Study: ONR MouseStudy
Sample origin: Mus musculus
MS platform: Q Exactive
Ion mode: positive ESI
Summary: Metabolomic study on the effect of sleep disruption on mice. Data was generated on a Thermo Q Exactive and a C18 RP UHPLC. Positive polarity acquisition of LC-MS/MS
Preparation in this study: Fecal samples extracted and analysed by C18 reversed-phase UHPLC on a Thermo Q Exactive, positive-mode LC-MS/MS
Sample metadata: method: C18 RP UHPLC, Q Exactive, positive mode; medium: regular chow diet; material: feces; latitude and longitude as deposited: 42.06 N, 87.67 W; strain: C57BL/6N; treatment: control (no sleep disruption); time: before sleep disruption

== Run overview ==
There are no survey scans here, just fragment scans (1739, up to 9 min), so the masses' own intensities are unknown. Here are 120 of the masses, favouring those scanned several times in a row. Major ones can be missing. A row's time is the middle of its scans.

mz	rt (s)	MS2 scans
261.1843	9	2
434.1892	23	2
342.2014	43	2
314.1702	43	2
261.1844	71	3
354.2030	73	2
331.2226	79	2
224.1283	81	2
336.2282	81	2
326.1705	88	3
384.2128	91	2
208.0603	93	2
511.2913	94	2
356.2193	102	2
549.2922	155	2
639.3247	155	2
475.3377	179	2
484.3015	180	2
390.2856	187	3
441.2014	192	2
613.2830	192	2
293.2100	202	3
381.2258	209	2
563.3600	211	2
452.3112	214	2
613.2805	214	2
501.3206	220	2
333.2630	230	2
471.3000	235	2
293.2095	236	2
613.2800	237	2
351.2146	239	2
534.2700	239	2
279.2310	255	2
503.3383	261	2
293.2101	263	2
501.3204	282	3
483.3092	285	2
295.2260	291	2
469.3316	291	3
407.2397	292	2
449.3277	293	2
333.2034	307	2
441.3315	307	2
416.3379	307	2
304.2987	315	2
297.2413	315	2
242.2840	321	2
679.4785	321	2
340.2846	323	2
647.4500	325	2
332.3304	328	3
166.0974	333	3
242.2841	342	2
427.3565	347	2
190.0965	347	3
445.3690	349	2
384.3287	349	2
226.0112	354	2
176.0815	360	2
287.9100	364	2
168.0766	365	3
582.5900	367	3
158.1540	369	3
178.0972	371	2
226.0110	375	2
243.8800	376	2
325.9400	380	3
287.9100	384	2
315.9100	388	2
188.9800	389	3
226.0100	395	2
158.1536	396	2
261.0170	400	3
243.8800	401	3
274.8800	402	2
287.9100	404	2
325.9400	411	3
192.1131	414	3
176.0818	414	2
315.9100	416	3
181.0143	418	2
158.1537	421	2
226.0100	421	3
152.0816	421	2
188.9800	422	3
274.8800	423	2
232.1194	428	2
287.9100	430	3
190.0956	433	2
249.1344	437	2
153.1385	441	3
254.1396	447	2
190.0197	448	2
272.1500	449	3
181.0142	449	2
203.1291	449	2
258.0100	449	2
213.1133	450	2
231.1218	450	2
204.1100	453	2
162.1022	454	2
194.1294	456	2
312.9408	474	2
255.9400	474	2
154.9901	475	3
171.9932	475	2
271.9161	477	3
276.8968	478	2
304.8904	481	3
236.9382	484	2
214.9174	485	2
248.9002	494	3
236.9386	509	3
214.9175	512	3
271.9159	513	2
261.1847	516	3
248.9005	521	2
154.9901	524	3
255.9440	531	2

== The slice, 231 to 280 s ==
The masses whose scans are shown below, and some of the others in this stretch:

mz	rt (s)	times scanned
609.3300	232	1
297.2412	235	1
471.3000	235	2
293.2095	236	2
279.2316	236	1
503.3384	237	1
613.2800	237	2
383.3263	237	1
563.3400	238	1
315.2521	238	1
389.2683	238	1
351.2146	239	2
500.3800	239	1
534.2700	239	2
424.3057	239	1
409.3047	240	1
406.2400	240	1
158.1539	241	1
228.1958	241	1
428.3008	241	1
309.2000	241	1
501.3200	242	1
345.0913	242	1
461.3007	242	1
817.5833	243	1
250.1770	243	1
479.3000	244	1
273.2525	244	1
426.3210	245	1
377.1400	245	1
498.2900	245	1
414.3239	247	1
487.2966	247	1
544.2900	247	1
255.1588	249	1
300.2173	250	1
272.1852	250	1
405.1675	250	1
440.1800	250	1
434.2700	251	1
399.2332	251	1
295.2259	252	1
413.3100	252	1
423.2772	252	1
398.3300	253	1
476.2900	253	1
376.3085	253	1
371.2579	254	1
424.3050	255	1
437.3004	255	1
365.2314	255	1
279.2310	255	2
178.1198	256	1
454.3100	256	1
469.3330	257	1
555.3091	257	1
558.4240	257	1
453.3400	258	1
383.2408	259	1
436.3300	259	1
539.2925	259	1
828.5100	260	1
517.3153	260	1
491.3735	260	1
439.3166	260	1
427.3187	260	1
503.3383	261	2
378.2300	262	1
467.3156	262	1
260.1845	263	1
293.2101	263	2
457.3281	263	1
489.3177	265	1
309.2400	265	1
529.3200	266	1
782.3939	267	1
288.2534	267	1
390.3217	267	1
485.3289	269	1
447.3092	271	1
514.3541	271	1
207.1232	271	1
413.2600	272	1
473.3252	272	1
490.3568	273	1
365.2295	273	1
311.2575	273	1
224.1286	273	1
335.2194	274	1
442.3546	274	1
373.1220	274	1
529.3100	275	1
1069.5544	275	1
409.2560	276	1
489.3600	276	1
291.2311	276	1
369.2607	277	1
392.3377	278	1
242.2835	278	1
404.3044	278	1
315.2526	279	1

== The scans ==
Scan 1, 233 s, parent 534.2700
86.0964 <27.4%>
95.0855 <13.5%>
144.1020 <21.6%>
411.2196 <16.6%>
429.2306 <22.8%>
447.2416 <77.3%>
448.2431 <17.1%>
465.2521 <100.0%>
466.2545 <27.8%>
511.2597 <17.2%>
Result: Small ions: 95.0855 C7H11+, 86.0964 C5H12N+. Commonly read as 86.0964 (leucine or isoleucine immonium), though other structures fit.

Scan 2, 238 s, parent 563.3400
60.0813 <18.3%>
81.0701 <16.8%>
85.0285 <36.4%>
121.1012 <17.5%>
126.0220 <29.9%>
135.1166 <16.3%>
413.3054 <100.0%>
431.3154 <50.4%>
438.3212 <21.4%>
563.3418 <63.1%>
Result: Small ions: 135.1166 C10H15+, 121.1012 C9H13+, 85.0285 C4H5O2+, 81.0701 C6H9+, 60.0813 C3H10N+. Commonly read as 85.0285 (the acylcarnitine marker), though other structures fit.

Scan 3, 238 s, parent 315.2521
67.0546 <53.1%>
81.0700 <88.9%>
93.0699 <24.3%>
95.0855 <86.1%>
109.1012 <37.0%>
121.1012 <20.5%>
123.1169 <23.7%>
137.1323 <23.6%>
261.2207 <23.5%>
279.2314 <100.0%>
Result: C18H35O4+; most likely C18H34O4 as [M+H]+. No structure assigned. (p = 0.92).
Peak formulas, by exact mass: 67.0546 = C5H7+; 81.0700 = C6H9+; 93.0699 = C7H9+; 95.0855 = C7H11+; 109.1012 = C8H13+; 121.1012 = C9H13+; 123.1169 = C9H15+; 137.1323 = C10H17+; 261.2207 = C18H29O+ (3 H2O lost); 279.2314 = C18H31O2+ (2 H2O lost)

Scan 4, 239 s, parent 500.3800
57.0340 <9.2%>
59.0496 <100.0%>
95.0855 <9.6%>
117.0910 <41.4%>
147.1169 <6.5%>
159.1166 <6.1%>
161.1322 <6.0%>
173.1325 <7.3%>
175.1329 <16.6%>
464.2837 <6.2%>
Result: [M+NH4]+ of C24H50O9; best candidate, uncertain: PPG (8), CC(O)COC(C)COC(C)COC(C)COC(C)COC(C)COC(C)COC(C)CO. (p = 0.67). Likely class: Organooxygen compounds.
Peak formulas, by exact mass: 57.0340 = C3H5O+; 59.0496 = C3H7O+; 95.0855 = C7H11+; 117.0910 = C6H13O2+; 147.1169 = C11H15+; 159.1166 = C12H15+; 161.1322 = C12H17+; 173.1325 = C13H17+; 175.1329 = C9H19O3+
Candidates for C24H50O9 [M+NH4]+, with the chance of each: PPG (8), CC(O)COC(C)COC(C)COC(C)COC(C)COC(C)COC(C)COC(C)CO, p=67%; CC(O)COC(C)COC(C)COC(C)COCC(C)OCC(C)OCC(C)OCC(C)O, p=6%; something else, p=27%

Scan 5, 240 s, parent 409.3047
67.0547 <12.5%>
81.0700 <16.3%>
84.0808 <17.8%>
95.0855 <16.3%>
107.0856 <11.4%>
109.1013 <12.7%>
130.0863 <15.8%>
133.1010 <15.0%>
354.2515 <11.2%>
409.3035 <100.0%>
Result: Tentative formulas, best first: C23H41N2O4+, score 0.58. If right, neutral C23H40N2O4, [M+H]+. Assuming C23H41N2O4+: fragments: 133.1010 C10H13+, 130.0863 C6H12NO2+, 109.1013 C8H13+, 107.0856 C8H11+, 95.0855 C7H11+, 84.0808 C5H10N+, 81.0700 C6H9+, 67.0547 C5H7+.

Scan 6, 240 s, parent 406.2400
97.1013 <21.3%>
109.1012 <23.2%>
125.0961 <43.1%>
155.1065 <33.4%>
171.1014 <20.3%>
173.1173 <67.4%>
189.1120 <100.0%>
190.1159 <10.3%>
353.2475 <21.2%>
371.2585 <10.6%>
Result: Ion formula probably C19H36NO8+. A better scan would help confirm this. (p = 0.58).
Peak formulas, by exact mass: 97.1013 = C7H13+; 109.1012 = C8H13+; 125.0961 = C8H13O+; 155.1065 = C9H15O2+; 171.1014 = C9H15O3+; 173.1173 = C9H17O3+; 189.1120 = C9H17O4+
Candidates for C19H32O8 [M+NH4]+, with the chance of each: 9-(8-carboxyoctanoyloxymethoxy)-9-oxononanoic acid, O=C(O)CCCCCCCC(=O)OCOC(=O)CCCCCCCC(=O)O, p=11%; something else, p=89%

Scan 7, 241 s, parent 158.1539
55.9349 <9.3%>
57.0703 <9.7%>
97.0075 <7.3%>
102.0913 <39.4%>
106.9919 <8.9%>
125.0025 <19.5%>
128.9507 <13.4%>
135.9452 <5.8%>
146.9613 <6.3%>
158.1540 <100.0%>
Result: C9H20NO+; most likely C9H19NO as [M+H]+. No structure assigned.

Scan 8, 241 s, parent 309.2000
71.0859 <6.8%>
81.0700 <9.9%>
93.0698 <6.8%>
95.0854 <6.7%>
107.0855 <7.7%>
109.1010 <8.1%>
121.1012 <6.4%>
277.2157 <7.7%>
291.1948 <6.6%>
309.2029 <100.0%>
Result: Small ions: 121.1012 C9H13+, 109.1010 C8H13+, 107.0855 C8H11+, 95.0854 C7H11+, 93.0698 C7H9+, 81.0700 C6H9+, 71.0859 C5H11+.

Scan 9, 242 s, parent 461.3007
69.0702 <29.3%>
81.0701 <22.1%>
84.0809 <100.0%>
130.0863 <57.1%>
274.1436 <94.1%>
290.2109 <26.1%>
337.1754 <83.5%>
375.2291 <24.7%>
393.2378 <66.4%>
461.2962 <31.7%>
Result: C26H41N2O5+; most likely C26H40N2O5 as [M+H]+. No structure assigned. (p = 0.87).
Peak formulas, by exact mass: 69.0702 = C5H9+; 81.0701 = C6H9+; 84.0809 = C5H10N+; 130.0863 = C6H12NO2+; 274.1436 = C16H20NO3+; 290.2109 = C18H28NO2+; 337.1754 = C17H25N2O5+; 393.2378 = C21H33N2O5+ (C5H8 lost); 461.2962 = C26H41N2O5+ precursor

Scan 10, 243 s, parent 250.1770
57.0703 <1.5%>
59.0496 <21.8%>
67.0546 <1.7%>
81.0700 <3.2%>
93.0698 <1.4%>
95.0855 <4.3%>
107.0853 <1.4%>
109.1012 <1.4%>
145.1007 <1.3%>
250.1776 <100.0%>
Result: Tentatively 13-aminotridec-8-enoic acid, NCCCCC=CCCCCCCC(=O)O or a related isomer (C13H25NO2, [M+Na]+). Another ion of the same compound would help confirm this. (p = 0.61).
Peak formulas, by exact mass: 57.0703 = C4H9+; 59.0496 = C3H7O+; 67.0546 = C5H7+; 81.0700 = C6H9+; 93.0698 = C7H9+; 95.0855 = C7H11+; 107.0853 = C8H11+; 109.1012 = C8H13+; 145.1007 = C11H13+; 250.1776 = C13H25NNaO2+ precursor

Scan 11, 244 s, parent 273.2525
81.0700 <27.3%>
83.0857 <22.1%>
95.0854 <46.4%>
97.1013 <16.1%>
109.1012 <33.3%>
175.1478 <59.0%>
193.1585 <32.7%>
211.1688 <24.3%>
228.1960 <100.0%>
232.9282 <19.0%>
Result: Losses from the precursor: C2H7N to 228.1960. Small ions: 97.1013 C7H13+, 83.0857 C6H11+.

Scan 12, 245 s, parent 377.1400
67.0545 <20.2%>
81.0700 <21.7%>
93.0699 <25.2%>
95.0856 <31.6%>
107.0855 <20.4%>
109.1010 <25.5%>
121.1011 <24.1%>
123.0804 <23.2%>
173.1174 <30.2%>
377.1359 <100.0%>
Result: Small ions: 121.1011 C9H13+, 109.1010 C8H13+, 107.0855 C8H11+, 95.0856 C7H11+, 93.0699 C7H9+, 81.0700 C6H9+, 67.0545 C5H7+. Tentative formulas, best first: C23H21O5+, score 0.13.

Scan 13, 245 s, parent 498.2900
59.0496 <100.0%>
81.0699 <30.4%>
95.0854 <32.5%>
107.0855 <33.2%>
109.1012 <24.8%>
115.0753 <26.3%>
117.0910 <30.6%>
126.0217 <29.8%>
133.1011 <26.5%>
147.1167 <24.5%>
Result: C26H44NO6S+; most likely C26H43NO6S as [M+H]+. No structure assigned. (p = 0.72).
Peak formulas, by exact mass: 59.0496 = C3H7O+; 81.0699 = C6H9+; 95.0854 = C7H11+; 107.0855 = C8H11+; 109.1012 = C8H13+; 115.0753 = C6H11O2+; 117.0910 = C6H13O2+; 126.0217 = C2H8NO3S+; 133.1011 = C10H13+; 147.1167 = C11H15+

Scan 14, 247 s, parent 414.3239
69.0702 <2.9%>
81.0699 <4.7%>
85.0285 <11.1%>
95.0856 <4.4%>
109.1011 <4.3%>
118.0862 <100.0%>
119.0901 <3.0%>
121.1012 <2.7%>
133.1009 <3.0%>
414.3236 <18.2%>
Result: Ion formula probably C23H44NO5+. A better scan would help confirm this. (p = 0.73).
Peak formulas, by exact mass: 81.0699 = C6H9+; 85.0285 = C4H5O2+; 95.0856 = C7H11+; 109.1011 = C8H13+; 118.0862 = C5H12NO2+; 414.3236 = C23H44NO5+ precursor

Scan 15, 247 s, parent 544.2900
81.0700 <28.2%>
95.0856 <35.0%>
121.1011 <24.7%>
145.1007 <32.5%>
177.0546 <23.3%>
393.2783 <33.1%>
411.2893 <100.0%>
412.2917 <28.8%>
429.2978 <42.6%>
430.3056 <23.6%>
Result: Ion formula C27H46NO8S+; adduct and structure open. A better scan would help confirm this.

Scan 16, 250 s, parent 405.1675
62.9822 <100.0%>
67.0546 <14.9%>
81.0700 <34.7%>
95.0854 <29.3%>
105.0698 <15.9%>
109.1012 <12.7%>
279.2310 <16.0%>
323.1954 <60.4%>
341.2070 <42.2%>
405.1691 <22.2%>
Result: Small ions: 109.1012 C8H13+, 105.0698 C8H9+, 95.0854 C7H11+, 81.0700 C6H9+, 67.0546 C5H7+.

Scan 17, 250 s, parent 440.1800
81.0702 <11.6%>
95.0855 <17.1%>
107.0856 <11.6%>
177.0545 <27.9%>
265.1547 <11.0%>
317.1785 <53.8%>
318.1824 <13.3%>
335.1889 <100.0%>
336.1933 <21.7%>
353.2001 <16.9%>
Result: Small ions: 107.0856 C8H11+, 95.0855 C7H11+, 81.0702 C6H9+. Tentative formulas, best first: C23H26N3O6+, score 0.12.

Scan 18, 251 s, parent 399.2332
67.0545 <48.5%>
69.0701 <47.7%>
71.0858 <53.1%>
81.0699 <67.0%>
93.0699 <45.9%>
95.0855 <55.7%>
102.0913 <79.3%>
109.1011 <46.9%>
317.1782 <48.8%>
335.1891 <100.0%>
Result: Small ions: 109.1011 C8H13+, 95.0855 C7H11+, 93.0699 C7H9+, 81.0699 C6H9+, 71.0858 C5H11+, 69.0701 C5H9+, 67.0545 C5H7+.

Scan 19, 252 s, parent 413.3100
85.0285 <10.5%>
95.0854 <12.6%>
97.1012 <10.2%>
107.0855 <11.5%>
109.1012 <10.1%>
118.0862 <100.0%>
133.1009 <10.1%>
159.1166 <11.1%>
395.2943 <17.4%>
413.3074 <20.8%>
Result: Small ions: 159.1166 C12H15+, 133.1009 C10H13+, 118.0862 C5H12NO2+, 109.1012 C8H13+, 107.0855 C8H11+, 97.1012 C7H13+, 95.0854 C7H11+, 85.0285 C4H5O2+.

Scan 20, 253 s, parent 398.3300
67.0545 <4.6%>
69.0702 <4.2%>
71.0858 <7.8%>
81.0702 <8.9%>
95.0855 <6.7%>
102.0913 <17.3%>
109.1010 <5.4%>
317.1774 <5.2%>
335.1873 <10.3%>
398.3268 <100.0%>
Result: Ion formula probably C23H44NO4+. (p = 0.74).
Peak formulas, by exact mass: 67.0545 = C5H7+; 69.0702 = C5H9+; 71.0858 = C5H11+; 81.0702 = C6H9+; 95.0855 = C7H11+; 102.0913 = C5H12NO+; 109.1010 = C8H13+; 398.3268 = C23H44NO4+ precursor

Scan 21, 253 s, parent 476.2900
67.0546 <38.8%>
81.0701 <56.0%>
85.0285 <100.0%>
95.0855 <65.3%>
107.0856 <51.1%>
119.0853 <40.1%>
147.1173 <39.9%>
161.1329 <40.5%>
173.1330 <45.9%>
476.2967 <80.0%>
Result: Small ions: 173.1330 C13H17+, 161.1329 C12H17+, 147.1173 C11H15+, 119.0853 C9H11+, 107.0856 C8H11+, 95.0855 C7H11+, 85.0285 C4H5O2+, 81.0701 C6H9+, 67.0546 C5H7+. Tentative formulas, best first: C29H38N3O3+, score 0.11.

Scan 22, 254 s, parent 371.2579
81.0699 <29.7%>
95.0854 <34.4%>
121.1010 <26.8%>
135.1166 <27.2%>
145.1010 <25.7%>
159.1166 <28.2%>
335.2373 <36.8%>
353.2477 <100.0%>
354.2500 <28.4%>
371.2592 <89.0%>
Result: Losses from the precursor: H2O to 353.2477, 2 H2O to 335.2373. Small ions: 159.1166 C12H15+, 145.1010 C11H13+, 135.1166 C10H15+, 121.1010 C9H13+, 95.0854 C7H11+, 81.0699 C6H9+.

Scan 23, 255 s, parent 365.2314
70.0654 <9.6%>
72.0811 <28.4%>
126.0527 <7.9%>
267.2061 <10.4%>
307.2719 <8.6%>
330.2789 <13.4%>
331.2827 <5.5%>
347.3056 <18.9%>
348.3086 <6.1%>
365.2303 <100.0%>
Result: Small ions: 72.0811 C4H10N+, 70.0654 C4H8N+. Commonly read as 70.0654 (proline immonium), though other structures fit.

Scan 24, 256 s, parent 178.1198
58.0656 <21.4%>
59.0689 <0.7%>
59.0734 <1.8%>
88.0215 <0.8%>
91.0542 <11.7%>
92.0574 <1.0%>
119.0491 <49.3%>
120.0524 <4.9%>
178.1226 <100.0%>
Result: C11H16NO+; most likely C11H15NO as [M+H]+. No structure assigned. (p = 0.80).
Peak formulas, by exact mass: 58.0656 = C3H8N+; 91.0542 = C7H7+ (C4H9NO lost); 119.0491 = C8H7O+ (C3H9N lost); 178.1226 = C11H16NO+ precursor

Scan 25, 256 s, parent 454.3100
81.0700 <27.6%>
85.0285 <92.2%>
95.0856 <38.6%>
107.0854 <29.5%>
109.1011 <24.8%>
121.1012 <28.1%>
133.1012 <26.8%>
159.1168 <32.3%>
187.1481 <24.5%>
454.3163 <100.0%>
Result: Small ions: 159.1168 C12H15+, 133.1012 C10H13+, 121.1012 C9H13+, 109.1011 C8H13+, 107.0854 C8H11+, 95.0856 C7H11+, 85.0285 C4H5O2+, 81.0700 C6H9+. Tentative formulas, best first: C24H44N3O3S+, score 0.19.

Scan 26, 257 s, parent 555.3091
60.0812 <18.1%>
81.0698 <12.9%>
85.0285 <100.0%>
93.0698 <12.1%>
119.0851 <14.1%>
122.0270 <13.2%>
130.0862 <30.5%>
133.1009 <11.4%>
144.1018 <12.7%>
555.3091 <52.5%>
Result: Small ions: 133.1009 C10H13+, 119.0851 C9H11+, 93.0698 C7H9+, 85.0285 C4H5O2+, 81.0698 C6H9+, 60.0812 C3H10N+. Commonly read as 85.0285 (the acylcarnitine marker), though other structures fit.

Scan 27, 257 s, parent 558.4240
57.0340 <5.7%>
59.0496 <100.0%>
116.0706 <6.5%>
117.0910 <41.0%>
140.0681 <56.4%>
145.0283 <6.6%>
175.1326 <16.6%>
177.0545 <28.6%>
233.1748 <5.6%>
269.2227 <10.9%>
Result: Likely PPG (9), CC(O)COC(C)COC(C)COC(C)COC(C)COC(C)COC(C)COC(C)COC(C)CO (C27H56O10, [M+NH4]+). (p = 0.82).
Peak formulas, by exact mass: 57.0340 = C3H5O+; 59.0496 = C3H7O+; 117.0910 = C6H13O2+; 145.0283 = C9H5O2+; 175.1326 = C9H19O3+; 177.0545 = C10H9O3+; 233.1748 = C12H25O4+
Candidates for C27H56O10 [M+NH4]+, with the chance of each: PPG (9), CC(O)COC(C)COC(C)COC(C)COC(C)COC(C)COC(C)COC(C)COC(C)CO, p=82%; something else, p=18%

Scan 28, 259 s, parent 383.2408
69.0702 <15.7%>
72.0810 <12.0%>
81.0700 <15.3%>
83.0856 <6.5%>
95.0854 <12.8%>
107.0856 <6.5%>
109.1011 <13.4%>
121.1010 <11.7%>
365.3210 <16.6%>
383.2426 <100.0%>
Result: C19H36NaO6+; most likely C19H36O6 as [M+Na]+. No structure assigned. Another ion of the same compound would help confirm this. (p = 0.89).
Peak formulas, by exact mass: 69.0702 = C5H9+; 81.0700 = C6H9+; 83.0856 = C6H11+; 95.0854 = C7H11+; 107.0856 = C8H11+; 109.1011 = C8H13+; 121.1010 = C9H13+; 383.2426 = C19H36NaO6+ precursor

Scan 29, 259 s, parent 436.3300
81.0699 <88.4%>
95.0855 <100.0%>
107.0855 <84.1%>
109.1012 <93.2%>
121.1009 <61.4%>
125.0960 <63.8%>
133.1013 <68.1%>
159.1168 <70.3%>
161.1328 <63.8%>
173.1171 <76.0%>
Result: Ion formula probably C22H46NO7+. A better scan would help confirm this. (p = 0.52).
Peak formulas, by exact mass: 81.0699 = C6H9+; 95.0855 = C7H11+; 107.0855 = C8H11+; 109.1012 = C8H13+; 121.1009 = C9H13+; 125.0960 = C8H13O+; 133.1013 = C10H13+; 159.1168 = C12H15+; 161.1328 = C12H17+; 173.1171 = C9H17O3+

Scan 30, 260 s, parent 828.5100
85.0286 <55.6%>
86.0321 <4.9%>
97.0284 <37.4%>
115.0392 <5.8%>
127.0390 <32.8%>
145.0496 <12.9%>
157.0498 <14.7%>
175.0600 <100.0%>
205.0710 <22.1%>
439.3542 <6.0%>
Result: C43H74NO14+; most likely C43H70O14 as [M+NH4]+. No structure assigned. (p = 0.85).
Peak formulas, by exact mass: 85.0286 = C4H5O2+; 97.0284 = C5H5O2+; 115.0392 = C5H7O3+; 127.0390 = C6H7O3+; 145.0496 = C6H9O4+; 157.0498 = C7H9O4+; 175.0600 = C7H11O5+; 205.0710 = C8H13O6+; 439.3542 = C30H47O2+

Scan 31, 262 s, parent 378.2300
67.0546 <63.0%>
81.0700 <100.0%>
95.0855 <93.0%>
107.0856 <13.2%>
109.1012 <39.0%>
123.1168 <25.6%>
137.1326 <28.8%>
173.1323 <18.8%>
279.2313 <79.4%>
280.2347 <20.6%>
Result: C18H36NO5S+; most likely C18H32O5S as [M+NH4]+. No structure assigned. (p = 0.81).
Peak formulas, by exact mass: 67.0546 = C5H7+; 81.0700 = C6H9+; 95.0855 = C7H11+; 107.0856 = C8H11+; 109.1012 = C8H13+; 123.1168 = C9H15+; 137.1326 = C10H17+; 173.1323 = C13H17+; 279.2313 = C18H31O2+

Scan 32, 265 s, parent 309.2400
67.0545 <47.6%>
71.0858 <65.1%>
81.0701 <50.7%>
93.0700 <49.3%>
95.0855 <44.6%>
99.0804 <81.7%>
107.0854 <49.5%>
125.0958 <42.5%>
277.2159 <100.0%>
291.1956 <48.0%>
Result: Likely the lipid FA 18:3;O methyl ester (C19H32O3, [M+H]+). (p = 0.71).
Peak formulas, by exact mass: 67.0545 = C5H7+; 71.0858 = C5H11+; 81.0701 = C6H9+; 93.0700 = C7H9+; 95.0855 = C7H11+; 99.0804 = C6H11O+; 107.0854 = C8H11+; 125.0958 = C8H13O+; 277.2159 = C18H29O2+ (CH4O lost)

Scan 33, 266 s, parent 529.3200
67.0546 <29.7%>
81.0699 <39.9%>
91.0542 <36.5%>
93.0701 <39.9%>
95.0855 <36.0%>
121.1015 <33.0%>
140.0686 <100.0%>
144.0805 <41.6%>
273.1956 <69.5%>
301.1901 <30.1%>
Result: Small ions: 144.0805 C10H10N+, 121.1015 C9H13+, 95.0855 C7H11+, 93.0701 C7H9+, 91.0542 C7H7+, 81.0699 C6H9+, 67.0546 C5H7+. Commonly read as 91.0542 (benzyl or tropylium), though other structures fit.

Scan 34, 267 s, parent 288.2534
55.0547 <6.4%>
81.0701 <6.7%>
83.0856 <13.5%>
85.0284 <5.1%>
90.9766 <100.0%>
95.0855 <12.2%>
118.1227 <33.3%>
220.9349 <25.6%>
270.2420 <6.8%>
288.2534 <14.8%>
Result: C16H34NO3+; most likely C16H33NO3 as [M+H]+. No structure assigned. Much of the strong signal is not assigned to this ion.

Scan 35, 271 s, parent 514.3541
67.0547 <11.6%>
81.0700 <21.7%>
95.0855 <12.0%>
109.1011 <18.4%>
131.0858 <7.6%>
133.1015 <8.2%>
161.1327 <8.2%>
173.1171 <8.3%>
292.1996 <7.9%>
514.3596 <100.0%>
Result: Small ions: 161.1327 C12H17+, 133.1015 C10H13+, 131.0858 C10H11+, 109.1011 C8H13+, 95.0855 C7H11+, 81.0700 C6H9+, 67.0547 C5H7+.

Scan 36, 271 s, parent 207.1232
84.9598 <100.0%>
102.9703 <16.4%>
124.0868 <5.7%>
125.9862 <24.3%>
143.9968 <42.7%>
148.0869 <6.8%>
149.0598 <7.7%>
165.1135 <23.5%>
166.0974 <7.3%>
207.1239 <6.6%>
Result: Ion formula probably C10H15N4O+. The call may need more than this one scan. Much of the strong signal is not assigned to this ion.

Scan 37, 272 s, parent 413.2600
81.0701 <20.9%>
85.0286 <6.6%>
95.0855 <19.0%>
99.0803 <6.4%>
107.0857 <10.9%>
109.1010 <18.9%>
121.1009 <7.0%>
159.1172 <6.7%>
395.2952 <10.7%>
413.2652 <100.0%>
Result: Small ions: 159.1172 C12H15+, 121.1009 C9H13+, 109.1010 C8H13+, 107.0857 C8H11+, 95.0855 C7H11+, 85.0286 C4H5O2+, 81.0701 C6H9+.

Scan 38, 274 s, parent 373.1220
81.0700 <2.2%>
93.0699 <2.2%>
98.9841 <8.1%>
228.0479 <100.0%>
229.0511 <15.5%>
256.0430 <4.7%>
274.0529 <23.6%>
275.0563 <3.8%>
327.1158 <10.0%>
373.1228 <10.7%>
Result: C19H21N2O4S+; most likely C19H20N2O4S as [M+H]+. No structure assigned. (p = 0.75).
Peak formulas, by exact mass: 228.0479 = C13H10NOS+; 256.0430 = C14H10NO2S+; 274.0529 = C14H12NO3S+ (C5H9NO lost); 327.1158 = C18H19N2O2S+ (CH2O2 lost); 373.1228 = C19H21N2O4S+ precursor
Candidates for C19H20N2O4S [M+H]+, with the chance of each: CC(C(=O)NC(C(=O)O)C(C)C)c1ccc2oc(-c3cccs3)nc2c1 (in silico), p=19%; something else, p=81%

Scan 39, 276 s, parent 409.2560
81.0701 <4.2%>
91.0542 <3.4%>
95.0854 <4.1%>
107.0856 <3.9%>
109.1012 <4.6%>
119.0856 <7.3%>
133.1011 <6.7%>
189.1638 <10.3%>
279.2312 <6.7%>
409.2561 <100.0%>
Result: Ion formula probably C21H38NaO6+. Another ion of the same compound would help confirm this. (p = 0.61).
Peak formulas, by exact mass: 81.0701 = C6H9+; 91.0542 = C7H7+; 95.0854 = C7H11+; 107.0856 = C8H11+; 109.1012 = C8H13+; 119.0856 = C9H11+; 133.1011 = C10H13+; 189.1638 = C14H21+; 409.2561 = C21H38NaO6+ precursor

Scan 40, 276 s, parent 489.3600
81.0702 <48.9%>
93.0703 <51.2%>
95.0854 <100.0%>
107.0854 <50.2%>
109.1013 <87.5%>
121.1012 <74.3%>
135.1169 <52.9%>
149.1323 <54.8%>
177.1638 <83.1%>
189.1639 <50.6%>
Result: Small ions: 149.1323 C11H17+, 135.1169 C10H15+, 121.1012 C9H13+, 109.1013 C8H13+, 107.0854 C8H11+, 95.0854 C7H11+, 93.0703 C7H9+, 81.0702 C6H9+.

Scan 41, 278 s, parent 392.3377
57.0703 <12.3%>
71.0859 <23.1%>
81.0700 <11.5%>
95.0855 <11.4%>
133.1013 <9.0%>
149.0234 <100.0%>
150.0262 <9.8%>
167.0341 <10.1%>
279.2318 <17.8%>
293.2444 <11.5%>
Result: Ion formula C21H46NO5+; adduct and structure open. A better scan would help confirm this.

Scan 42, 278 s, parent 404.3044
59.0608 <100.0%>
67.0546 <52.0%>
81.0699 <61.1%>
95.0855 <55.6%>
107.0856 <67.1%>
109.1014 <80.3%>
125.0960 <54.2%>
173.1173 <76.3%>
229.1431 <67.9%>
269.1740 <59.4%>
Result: Small ions: 109.1014 C8H13+, 107.0856 C8H11+, 95.0855 C7H11+, 81.0699 C6H9+, 67.0546 C5H7+, 59.0608 C2H7N2+.

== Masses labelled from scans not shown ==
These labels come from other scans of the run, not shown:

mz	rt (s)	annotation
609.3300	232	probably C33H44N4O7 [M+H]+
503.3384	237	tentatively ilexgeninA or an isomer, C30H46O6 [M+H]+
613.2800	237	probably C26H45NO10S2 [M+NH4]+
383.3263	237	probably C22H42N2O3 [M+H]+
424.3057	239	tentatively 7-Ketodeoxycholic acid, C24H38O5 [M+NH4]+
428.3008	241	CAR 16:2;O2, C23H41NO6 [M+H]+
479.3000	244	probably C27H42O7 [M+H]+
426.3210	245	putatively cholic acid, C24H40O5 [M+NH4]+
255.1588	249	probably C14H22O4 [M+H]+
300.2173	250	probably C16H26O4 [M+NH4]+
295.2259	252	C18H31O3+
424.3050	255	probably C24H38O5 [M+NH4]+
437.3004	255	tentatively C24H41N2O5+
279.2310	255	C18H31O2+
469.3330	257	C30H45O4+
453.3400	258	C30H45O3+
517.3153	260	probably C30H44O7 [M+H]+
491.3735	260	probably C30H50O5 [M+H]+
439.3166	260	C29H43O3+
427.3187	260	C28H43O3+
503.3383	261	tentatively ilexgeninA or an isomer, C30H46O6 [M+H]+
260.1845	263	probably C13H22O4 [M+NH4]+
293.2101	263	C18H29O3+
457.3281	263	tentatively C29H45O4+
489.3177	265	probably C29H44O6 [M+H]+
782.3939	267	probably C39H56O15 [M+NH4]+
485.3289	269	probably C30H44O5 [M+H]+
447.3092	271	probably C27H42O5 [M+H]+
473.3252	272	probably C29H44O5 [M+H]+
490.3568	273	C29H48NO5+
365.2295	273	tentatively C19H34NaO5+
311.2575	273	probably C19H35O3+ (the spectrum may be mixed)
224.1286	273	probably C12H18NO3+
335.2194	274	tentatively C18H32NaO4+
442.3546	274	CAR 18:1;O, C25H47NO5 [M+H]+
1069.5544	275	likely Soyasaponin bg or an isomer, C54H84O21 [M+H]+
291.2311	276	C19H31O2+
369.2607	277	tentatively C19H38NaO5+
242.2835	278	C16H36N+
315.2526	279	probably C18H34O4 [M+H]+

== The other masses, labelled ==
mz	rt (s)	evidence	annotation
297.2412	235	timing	probably [M+H-H2O]+ of the molecule that gives 315.2521 (C18H34O4)
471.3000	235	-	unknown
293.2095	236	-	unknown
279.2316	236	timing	probably [M+H-2H2O]+ of the molecule that gives 315.2521 (C18H34O4)
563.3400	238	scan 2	unknown
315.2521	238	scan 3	probably C18H34O4 [M+H]+
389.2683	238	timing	probably [M+H-H2O]+ of the molecule that gives 424.3057 (tentatively 7-Ketodeoxycholic acid)
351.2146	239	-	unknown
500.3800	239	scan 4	tentatively PPG (8), C24H50O9 [M+NH4]+, usually a lab contaminant
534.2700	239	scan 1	unknown
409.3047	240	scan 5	unknown
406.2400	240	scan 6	tentatively C19H36NO8+
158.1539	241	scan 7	probably C9H19NO [M+H]+
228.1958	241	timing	probably [M+H]+ of the molecule that gives 250.1770 (tentatively 13-aminotridec-8-enoic acid or an isomer)
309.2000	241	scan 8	unknown
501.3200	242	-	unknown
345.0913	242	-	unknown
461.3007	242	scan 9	probably C26H40N2O5 [M+H]+
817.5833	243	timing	probably [2M+H]+ of the molecule that gives 426.3210 (putatively cholic acid)
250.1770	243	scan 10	tentatively 13-aminotridec-8-enoic acid or an isomer, C13H25NO2 [M+Na]+
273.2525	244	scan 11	unknown
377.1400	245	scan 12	unknown
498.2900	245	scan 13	probably C26H43NO6S [M+H]+
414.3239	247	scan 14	tentatively C23H44NO5+
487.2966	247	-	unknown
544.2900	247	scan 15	probably C27H46NO8S+
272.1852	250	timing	probably [M+NH4]+ of the molecule that gives 255.1588 (C14H22O4)
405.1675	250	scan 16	unknown
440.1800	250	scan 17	unknown
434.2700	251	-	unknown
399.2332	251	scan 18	unknown
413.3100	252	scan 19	unknown
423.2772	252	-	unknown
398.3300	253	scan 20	tentatively C23H44NO4+
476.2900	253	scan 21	unknown
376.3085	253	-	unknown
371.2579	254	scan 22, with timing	probably [M+H-2H2O]+ of the molecule that gives 424.3050 (C24H38O5)
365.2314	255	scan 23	unknown
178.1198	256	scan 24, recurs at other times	probably C11H15NO [M+H]+ (perhaps background, or a peak's tail)
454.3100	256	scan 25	unknown
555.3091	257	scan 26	unknown
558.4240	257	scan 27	likely PPG (9), C27H56O10 [M+NH4]+, usually a lab contaminant
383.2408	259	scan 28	probably C19H36O6 [M+Na]+
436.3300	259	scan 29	tentatively C22H46NO7+
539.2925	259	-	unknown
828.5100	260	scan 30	probably C43H70O14 [M+NH4]+
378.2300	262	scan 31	probably C18H32O5S [M+NH4]+
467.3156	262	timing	probably [M+H-2H2O]+ of the molecule that gives 503.3383 (tentatively ilexgeninA or an isomer)
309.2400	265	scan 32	likely FA 18:3;O methyl ester, C19H32O3 [M+H]+
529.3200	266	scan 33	unknown
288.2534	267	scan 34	probably C16H33NO3 [M+H]+ (the spectrum may be mixed)
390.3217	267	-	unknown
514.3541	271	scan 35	unknown
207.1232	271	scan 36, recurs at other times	tentatively C10H15N4O+ (the spectrum may be mixed) (perhaps background, or a peak's tail)
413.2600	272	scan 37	unknown
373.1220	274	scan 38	probably C19H20N2O4S [M+H]+
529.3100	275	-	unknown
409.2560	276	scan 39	tentatively C21H38NaO6+
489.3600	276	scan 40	unknown
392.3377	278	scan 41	probably C21H46NO5+
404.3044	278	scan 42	unknown

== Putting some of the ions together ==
- At 238 s, 3 masses probably come from one molecule, C18H34O4: 315.2521 [M+H]+, 297.2412 [M+H-H2O]+ and 279.2316 [M+H-2H2O]+.
- At 239 s, 2 masses probably come from one molecule, tentatively 7-Ketodeoxycholic acid (C24H38O5): 424.3057 [M+NH4]+ and 389.2683 [M+H-H2O]+.
- At 243 s, 2 masses probably come from one molecule, tentatively 13-aminotridec-8-enoic acid or an isomer (C13H25NO2): 250.1770 [M+Na]+ and 228.1958 [M+H]+.
- At 245 s, 2 masses probably come from one molecule, putatively cholic acid (C24H40O5): 426.3210 [M+NH4]+ and 817.5833 [2M+H]+.
- At 249 s, 2 masses probably come from one molecule, C14H22O4: 255.1588 [M+H]+ and 272.1852 [M+NH4]+.
- At 255 s, 2 masses probably come from one molecule, C24H38O5: 424.3050 [M+NH4]+ and 371.2579 [M+H-2H2O]+.
- At 261 s, 2 masses probably come from one molecule, tentatively ilexgeninA or an isomer (C30H46O6): 503.3383 [M+H]+ and 467.3156 [M+H-2H2O]+.